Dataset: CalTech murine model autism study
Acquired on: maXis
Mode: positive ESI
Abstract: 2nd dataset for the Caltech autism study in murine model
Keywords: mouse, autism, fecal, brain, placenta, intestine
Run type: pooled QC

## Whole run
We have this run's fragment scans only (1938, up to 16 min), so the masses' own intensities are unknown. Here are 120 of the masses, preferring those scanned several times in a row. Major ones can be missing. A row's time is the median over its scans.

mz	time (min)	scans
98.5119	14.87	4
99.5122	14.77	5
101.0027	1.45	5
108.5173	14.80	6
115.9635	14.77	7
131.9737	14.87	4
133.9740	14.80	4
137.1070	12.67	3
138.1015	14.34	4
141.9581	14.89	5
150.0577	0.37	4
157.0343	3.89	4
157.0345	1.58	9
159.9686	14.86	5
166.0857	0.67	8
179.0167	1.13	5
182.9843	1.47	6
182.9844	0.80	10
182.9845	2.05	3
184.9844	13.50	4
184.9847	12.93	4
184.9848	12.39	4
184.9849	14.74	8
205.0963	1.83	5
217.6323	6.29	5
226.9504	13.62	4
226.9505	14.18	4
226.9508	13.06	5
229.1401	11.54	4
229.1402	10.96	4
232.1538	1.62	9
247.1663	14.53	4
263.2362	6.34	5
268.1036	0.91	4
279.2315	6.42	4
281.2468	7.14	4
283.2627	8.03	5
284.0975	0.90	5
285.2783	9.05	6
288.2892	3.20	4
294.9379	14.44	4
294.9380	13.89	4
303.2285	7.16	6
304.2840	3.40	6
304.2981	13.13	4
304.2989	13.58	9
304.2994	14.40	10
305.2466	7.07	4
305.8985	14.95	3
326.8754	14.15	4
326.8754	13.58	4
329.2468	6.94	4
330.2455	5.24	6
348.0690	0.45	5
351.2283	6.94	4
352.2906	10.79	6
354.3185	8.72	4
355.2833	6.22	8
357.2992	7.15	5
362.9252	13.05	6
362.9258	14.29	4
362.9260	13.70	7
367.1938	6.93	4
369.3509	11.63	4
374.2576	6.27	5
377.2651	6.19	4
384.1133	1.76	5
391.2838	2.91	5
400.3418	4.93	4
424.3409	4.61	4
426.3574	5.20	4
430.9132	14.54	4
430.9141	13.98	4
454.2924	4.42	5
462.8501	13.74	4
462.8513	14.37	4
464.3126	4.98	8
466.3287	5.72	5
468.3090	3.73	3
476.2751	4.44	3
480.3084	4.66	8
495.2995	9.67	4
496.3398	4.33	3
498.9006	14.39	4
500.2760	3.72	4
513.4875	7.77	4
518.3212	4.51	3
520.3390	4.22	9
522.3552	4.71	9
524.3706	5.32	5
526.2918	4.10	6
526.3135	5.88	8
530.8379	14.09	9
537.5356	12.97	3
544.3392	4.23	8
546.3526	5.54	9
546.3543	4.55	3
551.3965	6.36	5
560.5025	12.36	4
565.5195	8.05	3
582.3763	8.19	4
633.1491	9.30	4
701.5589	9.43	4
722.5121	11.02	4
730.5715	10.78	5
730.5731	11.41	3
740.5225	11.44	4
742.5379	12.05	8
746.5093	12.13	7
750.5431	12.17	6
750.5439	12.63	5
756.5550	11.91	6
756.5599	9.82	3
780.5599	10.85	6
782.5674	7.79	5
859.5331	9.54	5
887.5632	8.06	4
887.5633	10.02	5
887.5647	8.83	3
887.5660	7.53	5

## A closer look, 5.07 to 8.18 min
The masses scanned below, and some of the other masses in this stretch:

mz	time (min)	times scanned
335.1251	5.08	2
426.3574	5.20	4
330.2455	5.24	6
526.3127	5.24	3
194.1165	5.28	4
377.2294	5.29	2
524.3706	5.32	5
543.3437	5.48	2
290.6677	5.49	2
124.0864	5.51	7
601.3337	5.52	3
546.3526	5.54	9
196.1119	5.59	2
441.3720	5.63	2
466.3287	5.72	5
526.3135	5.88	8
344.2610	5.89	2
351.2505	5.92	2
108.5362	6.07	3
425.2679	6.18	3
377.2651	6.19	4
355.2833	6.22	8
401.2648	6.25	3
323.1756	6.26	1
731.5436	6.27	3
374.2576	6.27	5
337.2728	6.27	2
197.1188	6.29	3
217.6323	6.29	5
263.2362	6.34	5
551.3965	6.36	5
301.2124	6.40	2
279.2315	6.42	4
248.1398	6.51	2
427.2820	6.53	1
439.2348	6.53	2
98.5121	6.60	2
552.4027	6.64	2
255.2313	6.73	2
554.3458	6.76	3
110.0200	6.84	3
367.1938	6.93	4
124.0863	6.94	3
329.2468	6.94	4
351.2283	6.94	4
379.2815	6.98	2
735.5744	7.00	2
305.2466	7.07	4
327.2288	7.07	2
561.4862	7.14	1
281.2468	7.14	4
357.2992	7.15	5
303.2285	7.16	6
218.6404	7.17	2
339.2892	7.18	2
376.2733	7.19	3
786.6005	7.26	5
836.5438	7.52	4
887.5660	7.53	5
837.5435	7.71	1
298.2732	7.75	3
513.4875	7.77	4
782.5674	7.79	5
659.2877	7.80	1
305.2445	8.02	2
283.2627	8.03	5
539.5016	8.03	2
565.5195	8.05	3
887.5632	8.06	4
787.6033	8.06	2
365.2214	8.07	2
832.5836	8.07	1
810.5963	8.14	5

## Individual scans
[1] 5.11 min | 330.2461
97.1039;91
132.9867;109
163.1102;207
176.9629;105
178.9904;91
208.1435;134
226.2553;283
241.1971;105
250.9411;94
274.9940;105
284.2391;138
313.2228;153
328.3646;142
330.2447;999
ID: Ion formula probably C18H36NO2S+. A better scan would help confirm this.

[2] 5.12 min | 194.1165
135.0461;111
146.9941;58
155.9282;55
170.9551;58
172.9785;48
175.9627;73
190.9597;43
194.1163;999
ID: Ion formula probably C11H16NO2+. A better scan would help confirm this.

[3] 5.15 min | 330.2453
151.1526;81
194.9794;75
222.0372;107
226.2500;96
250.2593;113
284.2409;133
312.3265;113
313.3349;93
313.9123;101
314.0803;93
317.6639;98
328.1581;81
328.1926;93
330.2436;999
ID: Ion formula probably C18H36NO2S+. A better scan would help confirm this.

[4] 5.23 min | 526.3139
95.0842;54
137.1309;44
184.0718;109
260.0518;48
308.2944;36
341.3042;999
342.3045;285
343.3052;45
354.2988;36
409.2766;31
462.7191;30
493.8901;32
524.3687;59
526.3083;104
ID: Probably LPS 18:0, C24H48NO9P, as [M+H]+.
Peak formulas, by exact mass:
- 95.0842 C7H11+
- 137.1309 C10H17+
- 184.0718 C5H15NO4P+
- 260.0518 C6H15NO8P+
- 341.3042 C21H41O3+
- 526.3083 precursor

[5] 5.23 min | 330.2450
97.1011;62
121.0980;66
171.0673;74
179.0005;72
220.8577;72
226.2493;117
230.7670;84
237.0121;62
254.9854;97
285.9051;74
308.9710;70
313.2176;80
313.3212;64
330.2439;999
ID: Ion formula probably C18H36NO2S+. A better scan would help confirm this.

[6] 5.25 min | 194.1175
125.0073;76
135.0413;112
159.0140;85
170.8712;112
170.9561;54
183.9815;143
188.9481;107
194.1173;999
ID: Ion formula probably C11H16NO2+.

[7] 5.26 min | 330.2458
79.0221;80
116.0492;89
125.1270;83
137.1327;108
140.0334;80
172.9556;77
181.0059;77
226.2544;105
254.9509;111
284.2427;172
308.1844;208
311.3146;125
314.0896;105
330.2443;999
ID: Ion formula probably C18H36NO2S+. A better scan would help confirm this.

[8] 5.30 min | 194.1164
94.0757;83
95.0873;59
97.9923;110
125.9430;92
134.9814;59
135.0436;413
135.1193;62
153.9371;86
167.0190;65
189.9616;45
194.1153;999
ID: Ion formula probably C11H16NO2+. A better scan would help confirm this.

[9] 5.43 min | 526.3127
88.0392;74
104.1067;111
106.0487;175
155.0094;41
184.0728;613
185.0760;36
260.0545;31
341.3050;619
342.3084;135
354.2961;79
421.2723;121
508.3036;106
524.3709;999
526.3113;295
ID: Composition C24H49NO9P+; not identified further. Class: Glycerophospholipids.
Peak formulas, by exact mass:
- 88.0392 C3H6NO2+
- 104.1067 C5H14NO+
- 106.0487 C3H8NO3+
- 155.0094 C3H8O5P+
- 184.0728 C5H15NO4P+
- 341.3050 C21H41O3+
- 421.2723 C21H42O6P+
- 508.3036 C24H47NO8P+
- 526.3113 precursor

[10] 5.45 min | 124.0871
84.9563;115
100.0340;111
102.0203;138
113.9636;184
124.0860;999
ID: Ion formula probably C6H10N3+.

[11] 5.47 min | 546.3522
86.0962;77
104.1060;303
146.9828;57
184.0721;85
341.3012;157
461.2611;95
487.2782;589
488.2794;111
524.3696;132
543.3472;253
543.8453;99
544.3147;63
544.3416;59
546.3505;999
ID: Probably LPC 18:0, C26H54NO7P, as [M+Na]+.
Peak formulas, by exact mass:
- 86.0962 C5H12N+
- 104.1060 C5H14NO+
- 146.9828 C4H4O4P+
- 461.2611 C21H43NaO7P+
- 487.2782 C23H45NaO7P+
- 546.3505 precursor

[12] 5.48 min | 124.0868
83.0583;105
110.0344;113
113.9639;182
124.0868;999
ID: Ion formula probably C6H10N3+.

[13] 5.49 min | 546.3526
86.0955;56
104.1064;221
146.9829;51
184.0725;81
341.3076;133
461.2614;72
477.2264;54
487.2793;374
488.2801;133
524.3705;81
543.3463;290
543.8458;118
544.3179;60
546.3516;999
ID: Probably LPC 18:0, C26H54NO7P, as [M+Na]+.
Peak formulas, by exact mass:
- 86.0955 C5H12N+
- 104.1064 C5H14NO+
- 146.9829 C4H4O4P+
- 461.2614 C21H43NaO7P+
- 487.2793 C23H45NaO7P+
- 546.3516 precursor

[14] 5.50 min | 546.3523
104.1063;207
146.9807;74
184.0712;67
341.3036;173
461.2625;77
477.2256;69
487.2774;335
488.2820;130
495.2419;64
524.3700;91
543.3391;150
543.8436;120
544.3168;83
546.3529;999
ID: Probably LPC 18:0, C26H54NO7P, as [M+Na]+.
Peak formulas, by exact mass:
- 104.1063 C5H14NO+
- 146.9807 C2H5NaO4P+
- 341.3036 C21H41O3+
- 461.2625 C21H43NaO7P+
- 487.2774 C23H45NaO7P+
- 546.3529 precursor

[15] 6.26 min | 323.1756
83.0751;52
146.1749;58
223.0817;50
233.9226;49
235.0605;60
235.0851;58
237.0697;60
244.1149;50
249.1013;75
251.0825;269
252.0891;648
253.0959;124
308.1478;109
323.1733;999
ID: Tentatively 1-(methylamino)-4-(pentylamino)anthracene-9,10-dione, CCCCCNc1ccc(NC)c2c1C(=O)c1ccccc1C2=O or a related isomer (C20H22N2O2, [M+H]+). Class: Anthracenes.
Peak formulas, by exact mass:
- 235.0851 C15H11N2O+
- 249.1013 C16H13N2O+
- 251.0825 C15H11N2O2+
- 253.0959 C15H13N2O2+
- 323.1733 precursor
Possible structures for C20H22N2O2 [M+H]+ (probability):
- 0.16 1-(methylamino)-4-(pentylamino)anthracene-9,10-dione, CCCCCNc1ccc(NC)c2c1C(=O)c1ccccc1C2=O
- 0.84 other

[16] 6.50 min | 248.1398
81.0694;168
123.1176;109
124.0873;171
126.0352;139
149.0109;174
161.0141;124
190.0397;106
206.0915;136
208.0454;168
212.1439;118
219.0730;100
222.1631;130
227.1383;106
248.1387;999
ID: Precursor loses C3H6 to 206.0915. Fragments with one fitting formula: 123.1176 C9H15+, 81.0694 C6H9+.

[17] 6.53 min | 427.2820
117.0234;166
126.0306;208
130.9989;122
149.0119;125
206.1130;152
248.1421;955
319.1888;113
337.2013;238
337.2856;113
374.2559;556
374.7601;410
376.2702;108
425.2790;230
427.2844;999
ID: Unassigned.

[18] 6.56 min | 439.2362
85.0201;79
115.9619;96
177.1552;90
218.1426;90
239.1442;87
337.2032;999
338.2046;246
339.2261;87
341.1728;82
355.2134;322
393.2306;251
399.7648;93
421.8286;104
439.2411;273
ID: Precursor loses CH2O2 to 393.2306. Tentative formulas, best first: C24H31N4O4+ 0.08.

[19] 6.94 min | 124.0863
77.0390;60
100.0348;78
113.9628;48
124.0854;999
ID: Ion formula probably C6H10N3+.

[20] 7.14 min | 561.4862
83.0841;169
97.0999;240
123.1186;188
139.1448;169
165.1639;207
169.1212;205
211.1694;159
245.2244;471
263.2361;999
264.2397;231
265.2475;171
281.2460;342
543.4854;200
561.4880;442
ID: Ion formula probably C36H65O4+.
Peak formulas, by exact mass:
- 83.0841 C6H11+
- 97.0999 C7H13+
- 165.1639 C12H21+
- 169.1212 C10H17O2+
- 211.1694 C13H23O2+
- 245.2244 C18H29+
- 263.2361 C18H31O+
- 281.2460 C18H33O2+
- 561.4880 precursor

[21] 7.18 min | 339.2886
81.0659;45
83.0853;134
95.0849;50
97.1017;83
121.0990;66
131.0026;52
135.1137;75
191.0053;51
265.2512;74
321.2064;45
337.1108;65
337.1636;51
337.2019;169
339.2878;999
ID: Ion formula probably C21H39O3+.

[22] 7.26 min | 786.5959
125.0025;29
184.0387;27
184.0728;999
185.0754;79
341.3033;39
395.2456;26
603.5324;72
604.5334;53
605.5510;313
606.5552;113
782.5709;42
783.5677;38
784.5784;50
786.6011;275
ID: Level 3: PC 36:2 | C44H84NO8P | [M+H]+.
Peak formulas, by exact mass:
- 184.0728 C5H15NO4P+
- 603.5324 C39H71O4+
- 605.5510 C39H73O4+
- 786.6011 precursor

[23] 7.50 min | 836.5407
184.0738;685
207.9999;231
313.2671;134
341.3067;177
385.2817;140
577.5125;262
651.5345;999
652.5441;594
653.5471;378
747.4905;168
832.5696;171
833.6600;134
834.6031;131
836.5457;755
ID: phosphatidylserine; PS 40:6; C46H78NO10P; [M+H]+.
Peak formulas, by exact mass:
- 207.9999 C5H7NO6P+
- 652.5441 C39H75NO4P+
- 653.5471 C43H73O4+
- 836.5457 precursor

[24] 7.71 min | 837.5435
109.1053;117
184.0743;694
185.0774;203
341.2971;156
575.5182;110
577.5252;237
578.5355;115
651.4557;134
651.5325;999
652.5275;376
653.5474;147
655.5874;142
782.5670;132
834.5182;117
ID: Probably PS 40:6, C46H78NO10P, as [M+H]+. What was isolated is the M+1 isotope of that ion.

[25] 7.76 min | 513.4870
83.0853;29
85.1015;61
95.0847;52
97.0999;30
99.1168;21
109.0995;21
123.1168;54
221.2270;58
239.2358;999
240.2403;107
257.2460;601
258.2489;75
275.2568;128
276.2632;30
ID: Composition C32H65O4+; not identified further. Class: Fatty Acyls.
Peak formulas, by exact mass:
- 85.1015 C6H13+
- 95.0847 C7H11+
- 123.1168 C9H15+
- 221.2270 C16H29+
- 239.2358 C16H31O+
- 257.2460 C16H33O2+
- 275.2568 C16H35O3+

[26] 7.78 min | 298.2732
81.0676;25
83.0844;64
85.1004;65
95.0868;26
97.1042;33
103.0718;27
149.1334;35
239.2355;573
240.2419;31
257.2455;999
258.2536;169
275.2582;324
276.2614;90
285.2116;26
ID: Composition C18H36NO2+; not identified further.
Peak formulas, by exact mass:
- 83.0844 C6H11+
- 85.1004 C6H13+
- 239.2355 C16H31O+
- 257.2455 C16H33O2+

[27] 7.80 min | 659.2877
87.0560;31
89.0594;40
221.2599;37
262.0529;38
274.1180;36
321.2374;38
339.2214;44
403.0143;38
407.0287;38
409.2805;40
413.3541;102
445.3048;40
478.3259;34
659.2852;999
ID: Fragments with one fitting formula: 89.0594 C4H9O2+, 87.0560 C3H7N2O+.

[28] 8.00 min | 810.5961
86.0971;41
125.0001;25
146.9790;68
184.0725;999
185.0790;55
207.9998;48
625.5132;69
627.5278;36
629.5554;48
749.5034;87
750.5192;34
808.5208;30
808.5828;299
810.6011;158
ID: Likely formula C46H84NO8P ([M+H]+, ion C46H85NO8P+). Class: Glycerophospholipids.
Peak formulas, by exact mass:
- 86.0971 C5H12N+
- 184.0725 C5H15NO4P+
- 185.0790 C9H13O4+
- 207.9998 C5H7NO6P+
- 810.6011 precursor

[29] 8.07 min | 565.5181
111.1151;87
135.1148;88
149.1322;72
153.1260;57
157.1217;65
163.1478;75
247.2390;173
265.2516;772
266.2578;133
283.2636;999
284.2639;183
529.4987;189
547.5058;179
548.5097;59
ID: Composition C36H69O4+; not identified further. Class: Fatty Acyls.
Peak formulas, by exact mass:
- 149.1322 C11H17+
- 153.1260 C10H17O+
- 157.1217 C9H17O2+
- 163.1478 C12H19+
- 265.2516 C18H33O+
- 283.2636 C18H35O2+
- 529.4987 C36H65O2+
- 547.5058 C36H67O3+

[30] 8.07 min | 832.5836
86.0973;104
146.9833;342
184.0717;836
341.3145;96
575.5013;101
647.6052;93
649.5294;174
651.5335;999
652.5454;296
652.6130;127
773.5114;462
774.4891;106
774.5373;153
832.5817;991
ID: Probably PC 38:4, C46H84NO8P, as [M+Na]+. Another ion of the same compound would help confirm this.
Peak formulas, by exact mass:
- 86.0973 C5H12N+
- 146.9833 C4H4O4P+
- 647.6052 C44H80NaO+
- 773.5114 C43H75NaO8P+
- 832.5817 precursor

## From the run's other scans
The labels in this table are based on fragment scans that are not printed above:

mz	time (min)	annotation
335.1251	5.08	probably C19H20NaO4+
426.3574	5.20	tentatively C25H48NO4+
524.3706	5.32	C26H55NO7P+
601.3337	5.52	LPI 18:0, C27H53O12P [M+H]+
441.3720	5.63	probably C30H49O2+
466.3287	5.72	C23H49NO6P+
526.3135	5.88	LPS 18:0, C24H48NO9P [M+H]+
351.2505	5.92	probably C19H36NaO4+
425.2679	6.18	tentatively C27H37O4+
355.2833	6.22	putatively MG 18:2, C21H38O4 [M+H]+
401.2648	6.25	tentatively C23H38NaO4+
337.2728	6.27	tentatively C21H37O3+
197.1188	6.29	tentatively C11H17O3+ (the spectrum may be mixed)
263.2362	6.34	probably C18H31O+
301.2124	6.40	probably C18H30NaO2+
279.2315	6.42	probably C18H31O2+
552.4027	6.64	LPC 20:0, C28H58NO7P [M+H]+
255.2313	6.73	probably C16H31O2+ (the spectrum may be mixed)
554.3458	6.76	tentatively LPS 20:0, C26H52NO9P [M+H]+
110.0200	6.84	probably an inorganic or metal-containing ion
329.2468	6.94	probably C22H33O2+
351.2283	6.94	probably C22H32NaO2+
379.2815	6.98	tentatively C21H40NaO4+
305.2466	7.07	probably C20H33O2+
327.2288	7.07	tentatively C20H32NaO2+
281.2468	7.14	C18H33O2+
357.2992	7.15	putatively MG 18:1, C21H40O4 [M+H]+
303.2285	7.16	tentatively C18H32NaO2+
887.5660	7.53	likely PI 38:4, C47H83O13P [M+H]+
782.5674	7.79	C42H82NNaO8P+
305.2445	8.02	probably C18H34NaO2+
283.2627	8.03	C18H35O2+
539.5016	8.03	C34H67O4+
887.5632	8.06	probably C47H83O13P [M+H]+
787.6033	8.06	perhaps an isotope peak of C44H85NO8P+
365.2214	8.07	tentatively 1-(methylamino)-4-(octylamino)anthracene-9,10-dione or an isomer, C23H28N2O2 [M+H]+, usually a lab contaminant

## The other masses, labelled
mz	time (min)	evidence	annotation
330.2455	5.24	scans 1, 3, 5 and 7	tentatively C18H36NO2S+
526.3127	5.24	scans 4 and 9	likely LPS 18:0, C24H48NO9P [M+H]+
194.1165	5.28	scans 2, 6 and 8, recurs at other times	tentatively C11H16NO2+ (perhaps background, or a peak's tail)
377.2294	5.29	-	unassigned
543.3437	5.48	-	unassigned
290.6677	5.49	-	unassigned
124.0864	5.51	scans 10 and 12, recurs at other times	tentatively C6H10N3+ (perhaps background, or a peak's tail)
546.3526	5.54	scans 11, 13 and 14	likely LPC 18:0, C26H54NO7P [M+Na]+
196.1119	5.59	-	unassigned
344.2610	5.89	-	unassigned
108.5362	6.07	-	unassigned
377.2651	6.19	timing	probably [M+Na]+ of the molecule that gives 355.2833 (putatively MG 18:2)
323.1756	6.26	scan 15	tentatively 1-(methylamino)-4-(pentylamino)anthracene-9,10-dione or an isomer, C20H22N2O2 [M+H]+
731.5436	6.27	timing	probably [2M+Na]+ of the molecule that gives 355.2833 (putatively MG 18:2)
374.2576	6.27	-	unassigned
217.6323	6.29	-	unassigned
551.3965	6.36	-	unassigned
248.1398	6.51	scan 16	unassigned
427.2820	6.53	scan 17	unassigned
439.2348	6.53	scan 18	unassigned
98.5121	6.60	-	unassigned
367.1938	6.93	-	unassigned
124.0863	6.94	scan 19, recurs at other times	tentatively C6H10N3+ (perhaps background, or a peak's tail)
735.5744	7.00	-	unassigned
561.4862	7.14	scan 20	tentatively C36H65O4+
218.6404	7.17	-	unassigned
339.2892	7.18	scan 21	tentatively C21H39O3+
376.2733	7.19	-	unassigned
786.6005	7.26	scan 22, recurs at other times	PC 36:2, C44H84NO8P [M+H]+ (perhaps background, or a peak's tail)
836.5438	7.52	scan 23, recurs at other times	PS 40:6, C46H78NO10P [M+H]+ (perhaps background, or a peak's tail)
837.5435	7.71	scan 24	perhaps an isotope peak of C46H79NO10P+
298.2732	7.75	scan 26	C18H36NO2+
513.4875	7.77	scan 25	C32H65O4+
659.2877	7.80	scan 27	unassigned
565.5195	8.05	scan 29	C36H69O4+
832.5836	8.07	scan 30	likely PC 38:4, C46H84NO8P [M+Na]+
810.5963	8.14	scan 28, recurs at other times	probably C46H84NO8P [M+H]+ (perhaps background, or a peak's tail)

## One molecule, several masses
- At 6.22 min, 3 masses probably come from one molecule, putatively MG 18:2 (C21H38O4): 355.2833 [M+H]+, 377.2651 [M+Na]+ and 731.5436 [2M+Na]+.